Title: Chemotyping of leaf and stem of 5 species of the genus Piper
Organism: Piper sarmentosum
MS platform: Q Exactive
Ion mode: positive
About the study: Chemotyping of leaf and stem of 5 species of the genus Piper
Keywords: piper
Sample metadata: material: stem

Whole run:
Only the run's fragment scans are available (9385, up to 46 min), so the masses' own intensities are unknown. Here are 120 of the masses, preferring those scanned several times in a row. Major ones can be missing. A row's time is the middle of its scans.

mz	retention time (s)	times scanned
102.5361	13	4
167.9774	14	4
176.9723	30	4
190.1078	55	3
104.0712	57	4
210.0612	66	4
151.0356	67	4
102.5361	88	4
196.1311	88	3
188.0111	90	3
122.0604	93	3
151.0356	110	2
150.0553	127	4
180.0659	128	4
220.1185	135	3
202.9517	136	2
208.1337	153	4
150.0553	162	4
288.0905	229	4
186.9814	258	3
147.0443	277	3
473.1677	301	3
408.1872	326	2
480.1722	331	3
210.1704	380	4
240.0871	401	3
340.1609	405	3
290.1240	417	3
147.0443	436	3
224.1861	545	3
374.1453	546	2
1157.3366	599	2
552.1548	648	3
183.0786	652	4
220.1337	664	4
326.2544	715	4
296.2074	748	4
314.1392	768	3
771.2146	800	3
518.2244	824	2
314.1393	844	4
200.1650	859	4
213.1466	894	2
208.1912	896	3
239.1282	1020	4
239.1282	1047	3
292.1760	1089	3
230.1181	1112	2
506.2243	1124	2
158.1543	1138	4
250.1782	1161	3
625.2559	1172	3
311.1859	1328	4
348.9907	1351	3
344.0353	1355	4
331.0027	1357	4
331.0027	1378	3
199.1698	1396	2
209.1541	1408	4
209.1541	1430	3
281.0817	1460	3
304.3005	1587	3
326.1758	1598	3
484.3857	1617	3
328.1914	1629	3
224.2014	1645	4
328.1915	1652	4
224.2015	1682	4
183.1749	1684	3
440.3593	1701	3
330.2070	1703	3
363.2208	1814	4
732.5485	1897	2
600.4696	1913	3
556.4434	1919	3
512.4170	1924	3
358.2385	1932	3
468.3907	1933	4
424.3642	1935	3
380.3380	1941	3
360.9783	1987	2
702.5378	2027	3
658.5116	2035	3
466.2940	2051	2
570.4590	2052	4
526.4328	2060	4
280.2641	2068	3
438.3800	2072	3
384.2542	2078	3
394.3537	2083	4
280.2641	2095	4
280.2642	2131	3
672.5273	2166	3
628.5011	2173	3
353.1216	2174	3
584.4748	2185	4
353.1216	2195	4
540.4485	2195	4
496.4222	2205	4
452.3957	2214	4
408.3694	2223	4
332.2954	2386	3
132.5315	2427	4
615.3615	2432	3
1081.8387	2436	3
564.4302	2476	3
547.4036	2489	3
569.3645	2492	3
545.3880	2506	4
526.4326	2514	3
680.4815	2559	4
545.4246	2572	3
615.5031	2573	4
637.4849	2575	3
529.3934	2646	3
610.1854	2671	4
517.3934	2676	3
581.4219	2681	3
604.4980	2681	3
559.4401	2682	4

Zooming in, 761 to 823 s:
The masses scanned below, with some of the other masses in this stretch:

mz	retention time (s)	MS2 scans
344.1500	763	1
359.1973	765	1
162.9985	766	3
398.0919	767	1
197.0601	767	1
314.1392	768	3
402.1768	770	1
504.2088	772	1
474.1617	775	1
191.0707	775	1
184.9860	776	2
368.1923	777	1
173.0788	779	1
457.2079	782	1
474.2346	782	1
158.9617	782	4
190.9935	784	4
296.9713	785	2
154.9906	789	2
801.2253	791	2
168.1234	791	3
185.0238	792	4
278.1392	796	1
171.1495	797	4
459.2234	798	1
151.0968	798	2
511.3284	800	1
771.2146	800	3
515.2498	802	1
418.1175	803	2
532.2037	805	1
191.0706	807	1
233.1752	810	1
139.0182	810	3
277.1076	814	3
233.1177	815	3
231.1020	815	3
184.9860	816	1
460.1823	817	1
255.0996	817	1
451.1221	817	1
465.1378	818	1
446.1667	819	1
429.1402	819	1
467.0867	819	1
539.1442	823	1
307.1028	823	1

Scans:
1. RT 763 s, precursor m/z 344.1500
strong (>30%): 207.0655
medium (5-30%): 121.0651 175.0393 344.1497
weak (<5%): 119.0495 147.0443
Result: Marker ions: 147.0443 coumaroyl acylium. Neutral formula C19H21NO5 ([M+H]+); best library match N-trans-Sinapoyltyramine, SMILES COc1cc(C=CC(=O)NCCc2ccc(O)cc2)cc(OC)c1O.

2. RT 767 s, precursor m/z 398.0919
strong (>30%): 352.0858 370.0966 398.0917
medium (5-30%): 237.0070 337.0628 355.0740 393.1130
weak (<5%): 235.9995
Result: Losses from the precursor: CO to 370.0966, CH2O2 to 352.0858. No confident formula. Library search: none.

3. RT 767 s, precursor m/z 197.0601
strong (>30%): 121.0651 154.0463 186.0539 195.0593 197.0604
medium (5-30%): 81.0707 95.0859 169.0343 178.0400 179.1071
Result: By mass alone: 121.0651 C8H9O+. No confident formula. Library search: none.

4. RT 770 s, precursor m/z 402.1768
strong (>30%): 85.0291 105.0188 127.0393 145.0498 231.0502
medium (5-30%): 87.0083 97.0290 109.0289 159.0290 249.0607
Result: Assigned product ions: 127.0393 C6H7O3+, 105.0188 C3H5O4+, 85.0291 C4H5O2+. C18H28NO9+; most likely C18H24O9 as [M+NH4]+. No structure assigned. (p = 1.00).
Candidates for C18H24O9 [M+NH4]+, with the chance of each: 18% O=C(O)CC(=O)OCC1OC(OCCCc2ccccc2)C(O)C(O)C1O (in silico) | 82% not listed

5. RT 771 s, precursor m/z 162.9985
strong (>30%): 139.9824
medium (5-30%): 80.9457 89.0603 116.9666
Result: Reads as inorganic or metal-containing ion. (p = 0.80)

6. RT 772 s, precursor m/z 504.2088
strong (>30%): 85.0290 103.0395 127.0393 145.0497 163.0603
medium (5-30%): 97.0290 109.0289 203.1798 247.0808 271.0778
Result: Fragment formulas: 145.0497 C6H9O4+, 127.0393 C6H7O3+, 103.0395 C4H7O3+. C22H34NO12+; most likely C22H30O12 as [M+NH4]+. No structure assigned. (p = 0.99) Likely class: Saccharolipids.

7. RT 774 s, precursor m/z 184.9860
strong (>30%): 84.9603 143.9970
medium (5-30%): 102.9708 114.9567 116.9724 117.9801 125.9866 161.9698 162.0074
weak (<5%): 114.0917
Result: Reads as inorganic or metal-containing ion. (p = 0.80)

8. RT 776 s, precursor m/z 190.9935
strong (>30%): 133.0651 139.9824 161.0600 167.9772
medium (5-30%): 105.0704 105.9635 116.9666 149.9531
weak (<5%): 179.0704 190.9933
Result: Reads as inorganic or metal-containing ion. A better scan would help confirm this. (p = 0.78)

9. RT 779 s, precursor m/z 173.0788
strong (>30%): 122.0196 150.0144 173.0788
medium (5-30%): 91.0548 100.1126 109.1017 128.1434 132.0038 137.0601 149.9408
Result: Ion formula C6H14NaO4+; adduct and structure open. This ion alone may not settle the call. Some main peaks are unassigned, so the spectrum may be mixed.

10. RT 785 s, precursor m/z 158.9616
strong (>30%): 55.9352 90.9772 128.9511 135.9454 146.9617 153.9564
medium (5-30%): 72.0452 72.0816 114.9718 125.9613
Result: Reads as salt cluster ion. A better scan would help confirm this. (p = 0.78)

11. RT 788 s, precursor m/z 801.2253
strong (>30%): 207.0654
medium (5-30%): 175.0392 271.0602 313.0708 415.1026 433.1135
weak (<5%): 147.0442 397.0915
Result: Fragments: 433.1135 C21H21O10+, 415.1026 C21H19O9+, 313.0708 C17H13O6+, 271.0602 C15H11O5+, 207.0654 C11H11O4+, 175.0392 C10H7O3+. Tentatively 6'''-O-Sinapoylsaponarin, COc1cc(C=CC(=O)OCC2OC(Oc3cc4oc(-c5ccc(O)cc5)cc(=O)c4c(O)c3C3OC(CO)C(O)C(O)C3O)C(O)C(O)C2O)cc(OC)c1O or a related isomer (C38H40O19, [M+H]+). (p = 0.52).
Candidates for C38H40O19 [M+H]+, with the chance of each: 14% 6'''-O-Sinapoylsaponarin, COc1cc(C=CC(=O)OCC2OC(Oc3cc4oc(-c5ccc(O)cc5)cc(=O)c4c(O)c3C3OC(CO)C(O)C(O)C3O)C(O)C(O)C2O)cc(OC)c1O | 9% 2''-O-(6-sinapoylglucosyl)isovitexin, COc1cc(C=CC(=O)OCC2OC(OC3C(c4c(O)cc5oc(-c6ccc(O)cc6)cc(=O)c5c4O)OC(CO)C(O)C3O)C(O)C(O)C2O)cc(OC)c1O | 77% not listed

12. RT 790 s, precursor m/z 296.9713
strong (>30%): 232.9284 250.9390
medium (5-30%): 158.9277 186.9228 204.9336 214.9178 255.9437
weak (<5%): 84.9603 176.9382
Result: Reads as inorganic or metal-containing ion. (p = 0.80)

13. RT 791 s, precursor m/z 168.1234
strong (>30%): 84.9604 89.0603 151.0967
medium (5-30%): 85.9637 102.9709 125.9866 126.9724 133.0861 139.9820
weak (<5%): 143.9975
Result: Losses from the precursor: NH3 to 151.0967. C6H18NO4+; most likely C6H14O4 as [M+NH4]+. No structure assigned. Some main peaks are unassigned, so the spectrum may be mixed.

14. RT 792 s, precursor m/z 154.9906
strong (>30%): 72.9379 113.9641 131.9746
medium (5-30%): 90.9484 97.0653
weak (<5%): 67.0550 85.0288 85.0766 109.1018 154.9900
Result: Reads as inorganic or metal-containing ion. (p = 0.80)

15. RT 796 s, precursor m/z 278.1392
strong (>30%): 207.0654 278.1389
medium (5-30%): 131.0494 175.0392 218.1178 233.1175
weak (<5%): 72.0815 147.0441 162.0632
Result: Losses from the precursor: C2H4O2 to 218.1178. Assigned ions: 207.0654 C11H11O4+, 175.0392 C10H7O3+. C15H20NO4+; most likely C15H19NO4 as [M+H]+. No structure assigned. (p = 0.83). Likely class: Cinnamic acids and derivatives.
Candidates for C15H19NO4 [M+H]+, with the chance of each: 17% COc1cc(C=CC(=O)N2CCCC2)cc(OC)c1O (in silico) | 83% not listed

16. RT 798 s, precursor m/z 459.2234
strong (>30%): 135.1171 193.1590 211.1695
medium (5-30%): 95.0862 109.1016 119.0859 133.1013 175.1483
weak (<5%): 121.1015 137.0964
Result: Losses from the precursor: C12H20O10 to 135.1171. Assigned ions: 211.1695 C13H23O2+, 135.1171 C10H15+. Tentatively CC1=CC(=O)CC(C)(C)C1CCC(C)OC1OC(COC(=O)CC(=O)O)C(O)C(O)C1O or a related isomer (C22H34O10, [M+H]+). (p = 0.70)

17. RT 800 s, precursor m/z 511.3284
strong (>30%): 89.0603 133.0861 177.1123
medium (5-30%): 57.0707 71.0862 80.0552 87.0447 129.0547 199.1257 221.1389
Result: Ranked ion formulas (unconfirmed): C28H47O8+ 0.58. The first would be C28H46O8 as [M+H]+. Under C28H47O8+: assigned product ions: 129.0547 C6H9O3+, 87.0447 C4H7O2+, 71.0862 C5H11+, 57.0707 C4H9+. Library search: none.

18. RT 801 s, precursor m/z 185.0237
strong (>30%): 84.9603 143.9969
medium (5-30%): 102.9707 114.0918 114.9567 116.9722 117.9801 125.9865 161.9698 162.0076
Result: Reads as inorganic or metal-containing ion. (p = 0.80)

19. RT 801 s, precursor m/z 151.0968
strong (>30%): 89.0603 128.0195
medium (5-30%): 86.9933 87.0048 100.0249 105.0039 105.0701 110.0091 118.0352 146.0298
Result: [M+H]+ of C6H14O4, probably Triethylene glycol, OCCOCCOCCO. Some main peaks are unassigned, so the spectrum may be mixed.

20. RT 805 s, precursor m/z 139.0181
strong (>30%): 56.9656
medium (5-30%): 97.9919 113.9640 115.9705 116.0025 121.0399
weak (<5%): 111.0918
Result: Likely calcium adduct ion: CaC4H7N2O+. (p = 0.92)

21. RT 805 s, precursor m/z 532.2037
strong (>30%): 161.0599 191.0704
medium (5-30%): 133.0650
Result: C23H34NO13+; most likely C23H30O13 as [M+NH4]+. No structure assigned. A better scan would help confirm this. (p = 0.85)

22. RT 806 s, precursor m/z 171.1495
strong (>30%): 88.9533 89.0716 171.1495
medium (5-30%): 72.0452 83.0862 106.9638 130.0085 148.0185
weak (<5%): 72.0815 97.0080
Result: Fragment formulas: 89.0716 C3H9N2O+, 83.0862 C6H11+, 72.0815 C4H10N+, 72.0452 C3H6NO+. Ion formula C9H19N2O+; adduct and structure open. (p = 0.95)

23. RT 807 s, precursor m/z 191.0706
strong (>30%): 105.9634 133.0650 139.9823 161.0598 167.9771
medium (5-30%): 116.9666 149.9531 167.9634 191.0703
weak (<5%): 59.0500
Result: Losses from the precursor: CH2O to 161.0598. Best ion formula, uncertain: C11H11O3+. This spectrum alone may not be enough to confirm it. Some main peaks are unassigned, so the spectrum may be mixed.

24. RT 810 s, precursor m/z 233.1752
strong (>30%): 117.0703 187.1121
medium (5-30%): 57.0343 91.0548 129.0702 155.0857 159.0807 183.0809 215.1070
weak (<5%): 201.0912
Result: Ion formula C12H25O4+; adduct and structure open. A better scan would help confirm this.

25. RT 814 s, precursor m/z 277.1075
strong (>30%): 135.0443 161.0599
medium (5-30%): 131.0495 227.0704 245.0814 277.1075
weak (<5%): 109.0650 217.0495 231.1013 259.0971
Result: Assigned product ions: 227.0704 C14H11O3+, 161.0599 C10H9O2+, 135.0443 C8H7O2+, 131.0495 C9H7O+. 7,8-dihydromethysticin, C15H16O5, [M+H]+, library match (level 2). SMILES COC1=CC(=O)OC(CCc2ccc3c(c2)OCO3)C1

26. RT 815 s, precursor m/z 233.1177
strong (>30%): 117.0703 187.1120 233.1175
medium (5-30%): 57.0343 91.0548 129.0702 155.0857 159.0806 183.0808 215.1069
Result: Neutral losses: CH2O2 (formic acid (or H2O + CO)) to 187.1120. Characteristic ions: 91.0548 benzyl/tropylium. [M+H]+ of Dihydrokavain (C14H16O3); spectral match. c1cccc(CCC2CC(OC)=CC(=O)O2)c1

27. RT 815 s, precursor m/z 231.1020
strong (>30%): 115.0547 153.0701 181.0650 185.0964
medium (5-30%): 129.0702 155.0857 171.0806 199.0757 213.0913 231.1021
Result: Fragment formulas: 185.0964 C13H13O+, 115.0547 C9H7+. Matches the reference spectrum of Kawain. Formula C14H14O3, ion [M+H]+, structure c1cccc(C=CC2CC(OC)=CC(=O)O2)c1.

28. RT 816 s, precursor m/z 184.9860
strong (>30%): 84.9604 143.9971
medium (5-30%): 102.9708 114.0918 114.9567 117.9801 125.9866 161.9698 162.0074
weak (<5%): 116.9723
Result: Reads as inorganic or metal-containing ion. (p = 0.80)

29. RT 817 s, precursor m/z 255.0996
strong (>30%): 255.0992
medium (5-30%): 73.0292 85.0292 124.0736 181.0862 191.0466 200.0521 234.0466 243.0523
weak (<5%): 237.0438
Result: Ion formula C14H16NaO3+; adduct and structure open. This ion alone may not settle the call.

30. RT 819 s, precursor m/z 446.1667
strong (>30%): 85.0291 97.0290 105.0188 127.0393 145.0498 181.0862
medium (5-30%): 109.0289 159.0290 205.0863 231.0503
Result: Peaks explained: 181.0862 C10H13O3+, 127.0393 C6H7O3+, 85.0291 C4H5O2+. C19H28NO11+; most likely C19H24O11 as [M+NH4]+. No structure assigned. (p = 1.00).
Candidates for C19H24O11 [M+NH4]+, with the chance of each: 11% C=CCc1cc(OC)c(O)c(OC2OC(COC(=O)CC(=O)O)C(O)C(O)C2O)c1 (in silico) | 89% not listed

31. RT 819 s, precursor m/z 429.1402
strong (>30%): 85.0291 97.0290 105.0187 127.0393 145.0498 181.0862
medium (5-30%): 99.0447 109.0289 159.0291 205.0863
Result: Elutes with scan 30, and the two masses fit one molecule, C19H24O11, as [M+NH4]+ there and [M+H]+ here. So this ion is probably C19H25O11+.

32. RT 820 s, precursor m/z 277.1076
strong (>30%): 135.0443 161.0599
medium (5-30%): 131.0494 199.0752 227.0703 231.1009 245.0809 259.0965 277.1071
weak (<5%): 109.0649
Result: Fragments: 227.0703 C14H11O3+, 161.0599 C10H9O2+, 135.0443 C8H7O2+, 131.0494 C9H7O+. Neutral formula C15H16O5 ([M+H]+); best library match 7,8-dihydromethysticin, SMILES c12cc(CCC3CC(OC)=CC(=O)O3)ccc1OCO2.

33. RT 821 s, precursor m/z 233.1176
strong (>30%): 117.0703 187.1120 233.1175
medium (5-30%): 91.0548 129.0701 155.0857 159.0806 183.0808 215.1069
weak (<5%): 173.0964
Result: Assigned ions: 187.1120 C13H15O+, 155.0857 C12H11+, 117.0703 C9H9+, 91.0548 C7H7+. Dihydrokavain, C14H16O3, [M+H]+, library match (level 2). SMILES c1(CCC2CC(OC)=CC(=O)O2)ccccc1

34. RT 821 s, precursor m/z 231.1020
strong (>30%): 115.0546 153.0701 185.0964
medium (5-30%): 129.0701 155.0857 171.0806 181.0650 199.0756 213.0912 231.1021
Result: Putatively Kawain (C14H14O3, [M+H]+): c1cccc(C=CC2CC(OC)=CC(=O)O2)c1

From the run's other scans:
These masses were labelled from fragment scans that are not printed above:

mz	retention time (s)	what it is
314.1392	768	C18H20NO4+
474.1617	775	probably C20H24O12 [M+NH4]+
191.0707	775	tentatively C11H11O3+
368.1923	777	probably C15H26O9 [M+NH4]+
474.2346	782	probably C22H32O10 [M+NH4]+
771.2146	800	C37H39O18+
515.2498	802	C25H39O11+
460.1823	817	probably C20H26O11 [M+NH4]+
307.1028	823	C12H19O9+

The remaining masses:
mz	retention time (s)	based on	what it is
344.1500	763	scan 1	putatively N-trans-Sinapoyltyramine, C19H21NO5 [M+H]+
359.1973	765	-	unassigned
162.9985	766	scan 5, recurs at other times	probably an inorganic or metal-containing ion (perhaps background, or a peak's tail)
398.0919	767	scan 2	unassigned
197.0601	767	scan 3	unassigned
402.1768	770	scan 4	probably C18H24O9 [M+NH4]+
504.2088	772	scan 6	probably C22H30O12 [M+NH4]+
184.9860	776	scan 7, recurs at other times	probably an inorganic or metal-containing ion (perhaps background, or a peak's tail)
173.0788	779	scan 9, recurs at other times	probably C6H14NaO4+ (the spectrum may be mixed) (perhaps background, or a peak's tail)
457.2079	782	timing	probably [M+H]+ of the molecule that gives 474.2346 (C22H32O10)
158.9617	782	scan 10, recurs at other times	probably a salt cluster ion (perhaps background, or a peak's tail)
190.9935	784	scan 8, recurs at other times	probably an inorganic or metal-containing ion (perhaps background, or a peak's tail)
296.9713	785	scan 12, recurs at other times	probably an inorganic or metal-containing ion (perhaps background, or a peak's tail)
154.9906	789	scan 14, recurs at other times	probably an inorganic or metal-containing ion (perhaps background, or a peak's tail)
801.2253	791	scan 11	tentatively 6'''-O-Sinapoylsaponarin or an isomer, C38H40O19 [M+H]+
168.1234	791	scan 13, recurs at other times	probably C6H14O4 [M+NH4]+ (the spectrum may be mixed) (perhaps background, or a peak's tail)
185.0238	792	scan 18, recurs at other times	probably an inorganic or metal-containing ion (perhaps background, or a peak's tail)
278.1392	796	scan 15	probably C15H19NO4 [M+H]+
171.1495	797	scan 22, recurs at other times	C9H19N2O+ (perhaps background, or a peak's tail)
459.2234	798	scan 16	tentatively CC1=CC(=O)CC(C)(C)C1CCC(C)OC1OC(COC(=O)CC(=O)O)C(O)C(O)C1O or an isomer, C22H34O10 [M+H]+
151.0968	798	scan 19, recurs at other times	likely Triethylene glycol, C6H14O4 [M+H]+ (the spectrum may be mixed), usually a lab contaminant (perhaps background, or a peak's tail)
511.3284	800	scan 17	unassigned
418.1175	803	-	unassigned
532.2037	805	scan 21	probably C23H30O13 [M+NH4]+
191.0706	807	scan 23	tentatively C11H11O3+ (the spectrum may be mixed)
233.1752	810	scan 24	probably C12H25O4+
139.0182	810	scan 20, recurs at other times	probably a calcium adduct ion (perhaps background, or a peak's tail)
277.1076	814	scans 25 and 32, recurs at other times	putatively 7,8-dihydromethysticin, C15H16O5 [M+H]+ (perhaps background, or a peak's tail)
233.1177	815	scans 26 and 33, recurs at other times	putatively Dihydrokavain, C14H16O3 [M+H]+ (perhaps background, or a peak's tail)
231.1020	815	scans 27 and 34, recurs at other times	putatively Kawain, C14H14O3 [M+H]+ (perhaps background, or a peak's tail)
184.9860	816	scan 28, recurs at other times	probably an inorganic or metal-containing ion (perhaps background, or a peak's tail)
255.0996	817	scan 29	probably C14H16NaO3+
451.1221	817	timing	probably [M+Na]+ of the molecule that gives 429.1402 (C19H24O11)
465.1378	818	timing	probably [M+Na]+ of the molecule that gives 460.1823 (C20H26O11)
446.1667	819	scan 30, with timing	probably [M+NH4]+ of the molecule that gives 429.1402 (C19H24O11)
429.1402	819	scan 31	probably C19H24O11 [M+H]+
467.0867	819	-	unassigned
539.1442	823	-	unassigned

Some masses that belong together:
- At 782 s, 2 masses probably come from one molecule, C22H32O10: 474.2346 [M+NH4]+ and 457.2079 [M+H]+.
- At 817 s, 2 masses probably come from one molecule, C20H26O11: 460.1823 [M+NH4]+ and 465.1378 [M+Na]+.
- At 819 s, 3 masses probably come from one molecule, C19H24O11: 429.1402 [M+H]+, 451.1221 [M+Na]+ and 446.1667 [M+NH4]+.